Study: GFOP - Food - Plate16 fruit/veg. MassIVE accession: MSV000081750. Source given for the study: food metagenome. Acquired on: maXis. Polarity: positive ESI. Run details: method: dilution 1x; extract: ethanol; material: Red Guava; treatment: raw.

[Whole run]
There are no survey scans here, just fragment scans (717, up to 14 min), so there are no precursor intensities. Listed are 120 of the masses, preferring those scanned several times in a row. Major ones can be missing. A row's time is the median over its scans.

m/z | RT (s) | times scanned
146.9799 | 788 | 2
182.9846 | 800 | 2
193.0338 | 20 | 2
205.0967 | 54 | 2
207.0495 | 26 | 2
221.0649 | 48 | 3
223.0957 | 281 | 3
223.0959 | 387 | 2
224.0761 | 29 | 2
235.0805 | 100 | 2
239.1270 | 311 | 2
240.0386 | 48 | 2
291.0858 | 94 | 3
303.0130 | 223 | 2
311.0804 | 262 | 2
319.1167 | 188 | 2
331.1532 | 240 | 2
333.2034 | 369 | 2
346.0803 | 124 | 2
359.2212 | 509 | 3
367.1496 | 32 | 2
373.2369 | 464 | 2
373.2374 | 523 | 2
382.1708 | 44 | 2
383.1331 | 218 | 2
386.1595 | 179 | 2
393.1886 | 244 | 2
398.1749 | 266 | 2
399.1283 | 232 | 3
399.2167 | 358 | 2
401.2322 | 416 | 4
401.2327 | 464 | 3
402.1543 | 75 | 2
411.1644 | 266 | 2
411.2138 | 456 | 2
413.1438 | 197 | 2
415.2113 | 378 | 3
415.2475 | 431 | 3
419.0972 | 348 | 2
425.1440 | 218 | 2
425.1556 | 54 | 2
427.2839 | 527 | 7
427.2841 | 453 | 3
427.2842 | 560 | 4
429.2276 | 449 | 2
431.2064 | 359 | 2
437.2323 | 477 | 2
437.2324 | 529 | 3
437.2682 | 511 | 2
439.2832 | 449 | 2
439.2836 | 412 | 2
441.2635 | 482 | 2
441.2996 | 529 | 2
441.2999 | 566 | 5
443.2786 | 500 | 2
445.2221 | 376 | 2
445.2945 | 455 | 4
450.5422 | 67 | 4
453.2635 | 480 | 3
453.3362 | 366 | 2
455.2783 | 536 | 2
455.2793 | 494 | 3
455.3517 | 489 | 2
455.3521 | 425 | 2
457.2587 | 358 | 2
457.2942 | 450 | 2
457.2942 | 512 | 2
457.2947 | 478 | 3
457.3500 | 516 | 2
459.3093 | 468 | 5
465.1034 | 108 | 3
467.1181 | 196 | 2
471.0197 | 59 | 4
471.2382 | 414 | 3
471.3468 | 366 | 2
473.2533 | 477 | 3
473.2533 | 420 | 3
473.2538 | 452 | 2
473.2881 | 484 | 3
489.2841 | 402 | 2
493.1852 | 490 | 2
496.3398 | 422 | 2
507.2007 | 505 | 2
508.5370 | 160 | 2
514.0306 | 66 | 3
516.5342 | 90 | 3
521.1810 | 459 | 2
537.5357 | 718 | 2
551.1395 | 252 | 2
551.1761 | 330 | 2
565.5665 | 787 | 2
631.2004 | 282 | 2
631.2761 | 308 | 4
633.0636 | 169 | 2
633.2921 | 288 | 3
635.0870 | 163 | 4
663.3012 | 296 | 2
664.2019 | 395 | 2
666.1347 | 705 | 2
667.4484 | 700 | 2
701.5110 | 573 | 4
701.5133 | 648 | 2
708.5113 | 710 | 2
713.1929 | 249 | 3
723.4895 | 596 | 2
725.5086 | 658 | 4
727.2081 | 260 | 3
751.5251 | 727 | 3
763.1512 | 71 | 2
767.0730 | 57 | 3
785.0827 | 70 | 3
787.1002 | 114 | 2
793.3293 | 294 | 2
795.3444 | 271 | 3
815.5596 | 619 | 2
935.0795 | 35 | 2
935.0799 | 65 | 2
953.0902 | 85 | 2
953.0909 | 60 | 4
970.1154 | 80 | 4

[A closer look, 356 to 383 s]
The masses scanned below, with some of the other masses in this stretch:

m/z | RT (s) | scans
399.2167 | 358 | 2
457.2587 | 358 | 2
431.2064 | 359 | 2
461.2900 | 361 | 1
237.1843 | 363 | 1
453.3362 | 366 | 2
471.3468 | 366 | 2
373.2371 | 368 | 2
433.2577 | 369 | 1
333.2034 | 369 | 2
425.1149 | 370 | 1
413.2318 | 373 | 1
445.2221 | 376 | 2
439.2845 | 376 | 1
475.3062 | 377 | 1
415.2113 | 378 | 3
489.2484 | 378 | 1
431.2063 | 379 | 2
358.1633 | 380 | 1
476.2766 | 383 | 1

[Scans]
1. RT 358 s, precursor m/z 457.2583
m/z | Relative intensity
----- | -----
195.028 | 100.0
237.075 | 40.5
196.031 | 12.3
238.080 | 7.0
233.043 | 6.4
Tentative composition C27H37O6+.
Annotated peaks:
237.075 C12H13O5+
195.028 C9H7O5+

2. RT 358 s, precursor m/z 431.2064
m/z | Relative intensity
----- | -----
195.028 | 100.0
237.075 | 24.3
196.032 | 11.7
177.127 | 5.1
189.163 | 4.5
Ion C24H31O7+, likely [M+H]+ of C24H30O7; structure open.
Annotated peaks:
237.075 C12H13O5+
195.028 C9H7O5+
189.163 C14H21+
177.127 C12H17O+

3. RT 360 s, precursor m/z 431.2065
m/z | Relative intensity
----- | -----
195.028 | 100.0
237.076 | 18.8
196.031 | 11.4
Ion C24H31O7+, likely [M+H]+ of C24H30O7; structure open.
Annotated peaks:
237.076 C12H13O5+
195.028 C9H7O5+

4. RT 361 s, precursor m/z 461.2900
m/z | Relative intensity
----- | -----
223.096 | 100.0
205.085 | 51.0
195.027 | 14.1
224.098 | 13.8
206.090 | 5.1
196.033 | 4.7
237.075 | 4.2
Tentative composition C27H41O6+.
Annotated peaks:
237.075 C12H13O5+
223.096 C12H15O4+
205.085 C12H13O3+

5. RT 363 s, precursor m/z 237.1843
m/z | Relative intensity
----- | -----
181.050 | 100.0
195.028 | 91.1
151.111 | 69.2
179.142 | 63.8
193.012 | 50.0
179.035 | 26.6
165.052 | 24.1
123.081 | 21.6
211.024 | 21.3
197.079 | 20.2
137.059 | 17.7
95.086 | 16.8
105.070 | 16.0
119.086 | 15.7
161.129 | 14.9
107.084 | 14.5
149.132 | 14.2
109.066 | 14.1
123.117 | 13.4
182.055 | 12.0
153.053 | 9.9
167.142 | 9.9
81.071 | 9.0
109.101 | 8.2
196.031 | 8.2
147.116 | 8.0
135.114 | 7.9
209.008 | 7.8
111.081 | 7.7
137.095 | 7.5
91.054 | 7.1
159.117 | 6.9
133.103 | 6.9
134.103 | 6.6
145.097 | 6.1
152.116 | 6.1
The ion is C15H25O2+. Some main peaks are unassigned, so the spectrum may be mixed.

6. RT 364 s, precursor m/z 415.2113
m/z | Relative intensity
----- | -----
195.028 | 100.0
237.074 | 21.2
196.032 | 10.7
Ion C24H31O6+, likely [M+H]+ of C24H30O6; structure open. Class: Prenol lipids.
Annotated peaks:
237.074 C12H13O5+
195.028 C9H7O5+
Candidates for C24H30O6 [M+H]+, with the chance of each:
CC(=O)Oc1c(OCC=C(C)CCC=C(C)C)c2c(OC(C)C)cccc2oc1=O: 0.12
CC(=O)Oc1c(OC(C)C)c2ccc(OCC=C(C)CCC=C(C)C)cc2oc1=O: 0.05
CC(=O)Oc1c(OCC=C(C)CCC=C(C)C)c2cccc(OC(C)C)c2oc1=O: 0.05
CC(=O)Oc1c(OCC=C(C)CCC=C(C)C)c2ccc(OC(C)C)cc2oc1=O: 0.05
none of these: 0.73

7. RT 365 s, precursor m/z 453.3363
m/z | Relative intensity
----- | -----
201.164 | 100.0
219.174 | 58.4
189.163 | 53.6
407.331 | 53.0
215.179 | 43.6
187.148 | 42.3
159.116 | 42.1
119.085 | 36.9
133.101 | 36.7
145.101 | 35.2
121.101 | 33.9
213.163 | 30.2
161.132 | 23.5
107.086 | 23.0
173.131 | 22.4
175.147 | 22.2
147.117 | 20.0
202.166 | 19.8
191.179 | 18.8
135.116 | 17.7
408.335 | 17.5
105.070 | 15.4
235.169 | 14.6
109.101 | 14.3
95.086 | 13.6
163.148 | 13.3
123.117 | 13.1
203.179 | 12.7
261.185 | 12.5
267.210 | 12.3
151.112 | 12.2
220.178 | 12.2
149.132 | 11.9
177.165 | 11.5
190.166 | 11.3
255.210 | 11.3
The ion is C30H45O3+. Class: Prenol lipids.
Annotated peaks:
407.331 C29H43O+
267.210 C20H27+
261.185 C17H25O2+
255.210 C19H27+
235.169 C15H23O2+
219.174 C15H23O+
215.179 C16H23+
213.163 C16H21+
203.179 C15H23+
201.164 C15H21+
191.179 C14H23+
189.163 C14H21+
187.148 C14H19+
175.147 C13H19+
173.131 C13H17+
163.148 C12H19+
161.132 C12H17+
159.116 C12H15+
151.112 C10H15O+
149.132 C11H17+
147.117 C11H15+
145.101 C11H13+
135.116 C10H15+
133.101 C10H13+
123.117 C9H15+
121.101 C9H13+
119.085 C9H11+
109.101 C8H13+
107.086 C8H11+
105.070 C8H9+
95.086 C7H11+

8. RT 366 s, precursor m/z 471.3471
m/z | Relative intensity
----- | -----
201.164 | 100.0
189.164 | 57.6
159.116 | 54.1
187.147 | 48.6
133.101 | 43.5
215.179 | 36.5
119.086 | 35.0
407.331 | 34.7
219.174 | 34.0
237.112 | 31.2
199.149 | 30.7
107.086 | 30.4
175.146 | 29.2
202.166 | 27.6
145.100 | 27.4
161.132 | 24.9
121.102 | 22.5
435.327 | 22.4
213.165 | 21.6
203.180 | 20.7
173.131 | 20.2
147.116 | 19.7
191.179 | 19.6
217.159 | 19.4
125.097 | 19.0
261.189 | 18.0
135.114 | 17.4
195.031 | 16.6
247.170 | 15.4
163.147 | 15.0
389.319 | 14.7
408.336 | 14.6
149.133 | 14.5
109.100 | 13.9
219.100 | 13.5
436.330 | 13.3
Ion C30H47O4+, likely [M+H]+ of C30H46O4; structure open. Class: Prenol lipids.
Annotated peaks:
435.327 C30H43O2+
407.331 C29H43O+
389.319 C29H41+
237.112 C13H17O4+
219.174 C15H23O+
217.159 C15H21O+
215.179 C16H23+
203.180 C15H23+
201.164 C15H21+
199.149 C15H19+
191.179 C14H23+
189.164 C14H21+
187.147 C14H19+
173.131 C13H17+
163.147 C12H19+
161.132 C12H17+
159.116 C12H15+
149.133 C11H17+
147.116 C11H15+
145.100 C11H13+
133.101 C10H13+
121.102 C9H13+
119.086 C9H11+
109.100 C8H13+
107.086 C8H11+
Candidates, with the chance of each:
CC1(C)CCC2(C(=O)O)CCC3(C)C(=CCC4C5(C)CCC(=O)C(C)(CO)C5CCC43C)C2C1 as [M+H]+: 0.08
C=C(C)C1CCC2(C(=O)O)CCC3(C)C(CCC4C5(C)CCC(=O)C(C)(C)C5C(O)CC43C)C12 as [M+H]+: 0.07
Asiatic Acid, CC1CCC2(C(=O)O)CCC3(C)C(=CCC4C5(C)CC(O)C(O)C(C)(CO)C5CCC43C)C2C1C as [M+H-H2O]+: 0.03
none of these: 0.82

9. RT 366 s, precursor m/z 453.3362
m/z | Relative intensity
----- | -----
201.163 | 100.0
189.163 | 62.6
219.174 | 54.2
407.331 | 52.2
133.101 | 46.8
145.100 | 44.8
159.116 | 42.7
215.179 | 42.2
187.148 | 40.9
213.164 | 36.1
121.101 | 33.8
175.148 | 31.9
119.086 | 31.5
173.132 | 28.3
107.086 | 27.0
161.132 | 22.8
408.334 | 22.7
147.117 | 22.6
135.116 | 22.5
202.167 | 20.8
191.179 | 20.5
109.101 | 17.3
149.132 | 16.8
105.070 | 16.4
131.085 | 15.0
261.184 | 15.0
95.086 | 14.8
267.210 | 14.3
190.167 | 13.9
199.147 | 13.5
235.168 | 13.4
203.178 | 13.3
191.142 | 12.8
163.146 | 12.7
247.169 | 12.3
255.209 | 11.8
Appears at about the same time as scan 8, and the two masses fit one molecule, C30H46O4, as [M+H]+ there and [M+H-H2O]+ here. So this ion is probably C30H45O3+.
Annotated peaks:
407.331 C29H43O+
267.210 C20H27+
261.184 C17H25O2+
255.209 C19H27+
247.169 C16H23O2+
235.168 C15H23O2+
219.174 C15H23O+
215.179 C16H23+
213.164 C16H21+
203.178 C15H23+
201.163 C15H21+
199.147 C15H19+
191.179 C14H23+
191.142 C13H19O+
189.163 C14H21+
187.148 C14H19+
175.148 C13H19+
173.132 C13H17+
161.132 C12H17+
159.116 C12H15+
149.132 C11H17+
147.117 C11H15+
145.100 C11H13+
135.116 C10H15+
133.101 C10H13+
131.085 C10H11+
121.101 C9H13+
119.086 C9H11+
109.101 C8H13+
107.086 C8H11+
105.070 C8H9+
95.086 C7H11+

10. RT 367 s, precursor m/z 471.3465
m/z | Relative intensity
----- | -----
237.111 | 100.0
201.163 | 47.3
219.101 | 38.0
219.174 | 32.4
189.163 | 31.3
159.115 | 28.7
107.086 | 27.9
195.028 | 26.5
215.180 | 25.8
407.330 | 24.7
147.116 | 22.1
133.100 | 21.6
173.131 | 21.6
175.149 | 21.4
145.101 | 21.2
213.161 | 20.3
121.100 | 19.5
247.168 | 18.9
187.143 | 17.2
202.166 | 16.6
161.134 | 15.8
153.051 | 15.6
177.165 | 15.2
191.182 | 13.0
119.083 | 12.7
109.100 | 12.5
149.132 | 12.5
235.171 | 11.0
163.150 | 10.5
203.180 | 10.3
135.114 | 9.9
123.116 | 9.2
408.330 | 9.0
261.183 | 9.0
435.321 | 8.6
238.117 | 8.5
Ion C30H47O4+, likely [M+H]+ of C30H46O4; structure open. Class: Prenol lipids.
Annotated peaks:
407.330 C29H43O+
247.168 C16H23O2+
219.174 C15H23O+
219.101 C13H15O3+
215.180 C16H23+
203.180 C15H23+
201.163 C15H21+
189.163 C14H21+
149.132 C11H17+
147.116 C11H15+
145.101 C11H13+
133.100 C10H13+
123.116 C9H15+
121.100 C9H13+
109.100 C8H13+
107.086 C8H11+
Candidates, with the chance of each:
CC1(C)CCC2(C(=O)O)CCC3(C)C(=CCC4C5(C)CCC(=O)C(C)(CO)C5CCC43C)C2C1 as [M+H]+: 0.07
C=C(C)C1CCC2(C(=O)O)CCC3(C)C(CCC4C5(C)CCC(=O)C(C)(C)C5C(O)CC43C)C12 as [M+H]+: 0.07
Asiatic Acid, CC1CCC2(C(=O)O)CCC3(C)C(=CCC4C5(C)CC(O)C(O)C(C)(CO)C5CCC43C)C2C1C as [M+H-H2O]+: 0.03
none of these: 0.83

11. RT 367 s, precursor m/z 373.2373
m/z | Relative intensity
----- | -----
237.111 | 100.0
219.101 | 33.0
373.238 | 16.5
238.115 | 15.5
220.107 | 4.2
The ion is C23H33O4+.
Annotated peaks:
373.238 C23H33O4+ (precursor)
237.111 C13H17O4+
219.101 C13H15O3+

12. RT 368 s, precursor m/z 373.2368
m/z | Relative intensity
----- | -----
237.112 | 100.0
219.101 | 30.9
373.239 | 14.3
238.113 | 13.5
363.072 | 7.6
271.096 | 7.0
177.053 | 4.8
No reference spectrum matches. Ranked ion formulas (unconfirmed): C23H33O4+, score 0.18.

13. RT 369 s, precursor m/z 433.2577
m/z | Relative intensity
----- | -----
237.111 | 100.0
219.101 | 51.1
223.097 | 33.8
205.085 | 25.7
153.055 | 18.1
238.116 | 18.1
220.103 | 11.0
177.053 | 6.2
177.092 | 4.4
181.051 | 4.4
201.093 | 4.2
The ion is C25H37O6+.
Annotated peaks:
237.111 C13H17O4+
223.097 C12H15O4+
219.101 C13H15O3+
205.085 C12H13O3+
153.055 C8H9O3+

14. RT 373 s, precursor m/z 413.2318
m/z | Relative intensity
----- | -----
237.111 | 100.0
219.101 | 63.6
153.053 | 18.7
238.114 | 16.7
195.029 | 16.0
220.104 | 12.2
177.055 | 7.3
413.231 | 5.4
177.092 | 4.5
Tentative composition C25H33O5+.
Annotated peaks:
413.231 C25H33O5+ (precursor)
237.111 C13H17O4+
219.101 C13H15O3+
195.029 C9H7O5+
177.092 C11H13O2+
177.055 C10H9O3+

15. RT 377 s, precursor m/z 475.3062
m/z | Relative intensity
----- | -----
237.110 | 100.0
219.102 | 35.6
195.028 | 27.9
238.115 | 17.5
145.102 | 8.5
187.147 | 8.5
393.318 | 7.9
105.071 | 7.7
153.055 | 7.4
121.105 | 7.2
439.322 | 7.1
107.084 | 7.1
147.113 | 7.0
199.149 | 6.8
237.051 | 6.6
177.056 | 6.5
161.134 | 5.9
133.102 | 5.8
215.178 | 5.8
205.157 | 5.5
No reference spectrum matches. Formula: undetermined. By mass alone: 147.113 C6H15N2O2+, 145.102 C11H13+.

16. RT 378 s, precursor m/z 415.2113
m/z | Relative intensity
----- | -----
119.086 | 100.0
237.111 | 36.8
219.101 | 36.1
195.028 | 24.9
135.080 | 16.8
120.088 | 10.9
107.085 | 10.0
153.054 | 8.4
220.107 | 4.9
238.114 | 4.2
Tentative composition C24H31O6+.
Annotated peaks:
237.111 C13H17O4+
219.101 C13H15O3+
195.028 C9H7O5+
153.054 C8H9O3+
135.080 C9H11O+
119.086 C9H11+
107.085 C8H11+

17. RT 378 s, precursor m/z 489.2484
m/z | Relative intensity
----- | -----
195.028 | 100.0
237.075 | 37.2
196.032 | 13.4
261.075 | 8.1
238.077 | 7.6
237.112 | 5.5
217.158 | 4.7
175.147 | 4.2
Tentative composition C27H37O8+.
Annotated peaks:
261.075 C14H13O5+
237.112 C13H17O4+
237.075 C12H13O5+
217.158 C15H21O+
195.028 C9H7O5+

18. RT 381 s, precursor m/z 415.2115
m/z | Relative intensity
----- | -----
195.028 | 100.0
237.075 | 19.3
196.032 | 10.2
Ion C24H31O6+, likely [M+H]+ of C24H30O6; structure open. Class: Prenol lipids.
Annotated peaks:
237.075 C12H13O5+
195.028 C9H7O5+
Candidates for C24H30O6 [M+H]+, with the chance of each:
CC(=O)Oc1c(OCC=C(C)CCC=C(C)C)c2c(OC(C)C)cccc2oc1=O: 0.12
CC(=O)Oc1c(OC(C)C)c2ccc(OCC=C(C)CCC=C(C)C)cc2oc1=O: 0.05
CC(=O)Oc1c(OCC=C(C)CCC=C(C)C)c2cccc(OC(C)C)c2oc1=O: 0.05
CC(=O)Oc1c(OCC=C(C)CCC=C(C)C)c2ccc(OC(C)C)cc2oc1=O: 0.05
none of these: 0.73

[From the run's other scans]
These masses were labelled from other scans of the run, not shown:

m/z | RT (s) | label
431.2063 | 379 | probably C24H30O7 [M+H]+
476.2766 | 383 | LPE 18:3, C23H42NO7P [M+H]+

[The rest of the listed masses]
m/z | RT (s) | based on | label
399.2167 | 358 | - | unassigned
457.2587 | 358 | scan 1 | tentatively C27H37O6+
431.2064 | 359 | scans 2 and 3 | probably C24H30O7 [M+H]+
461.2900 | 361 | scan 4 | tentatively C27H41O6+
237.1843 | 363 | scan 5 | probably C15H25O2+ (the spectrum may be mixed)
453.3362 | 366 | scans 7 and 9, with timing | probably [M+H-H2O]+ of the molecule that gives 471.3468 (C30H46O4)
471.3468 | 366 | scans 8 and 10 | probably C30H46O4 [M+H]+
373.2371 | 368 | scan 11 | C23H33O4+
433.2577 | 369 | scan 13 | C25H37O6+
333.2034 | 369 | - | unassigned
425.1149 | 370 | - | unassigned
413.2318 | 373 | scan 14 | tentatively C25H33O5+
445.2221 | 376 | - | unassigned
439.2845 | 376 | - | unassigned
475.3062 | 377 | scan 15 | unassigned
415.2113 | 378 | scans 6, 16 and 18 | probably C24H30O6 [M+H]+
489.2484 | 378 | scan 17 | tentatively C27H37O8+
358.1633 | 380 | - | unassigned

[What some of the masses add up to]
- At 366 s, 2 masses probably come from one molecule, C30H46O4: 471.3468 [M+H]+ and 453.3362 [M+H-H2O]+.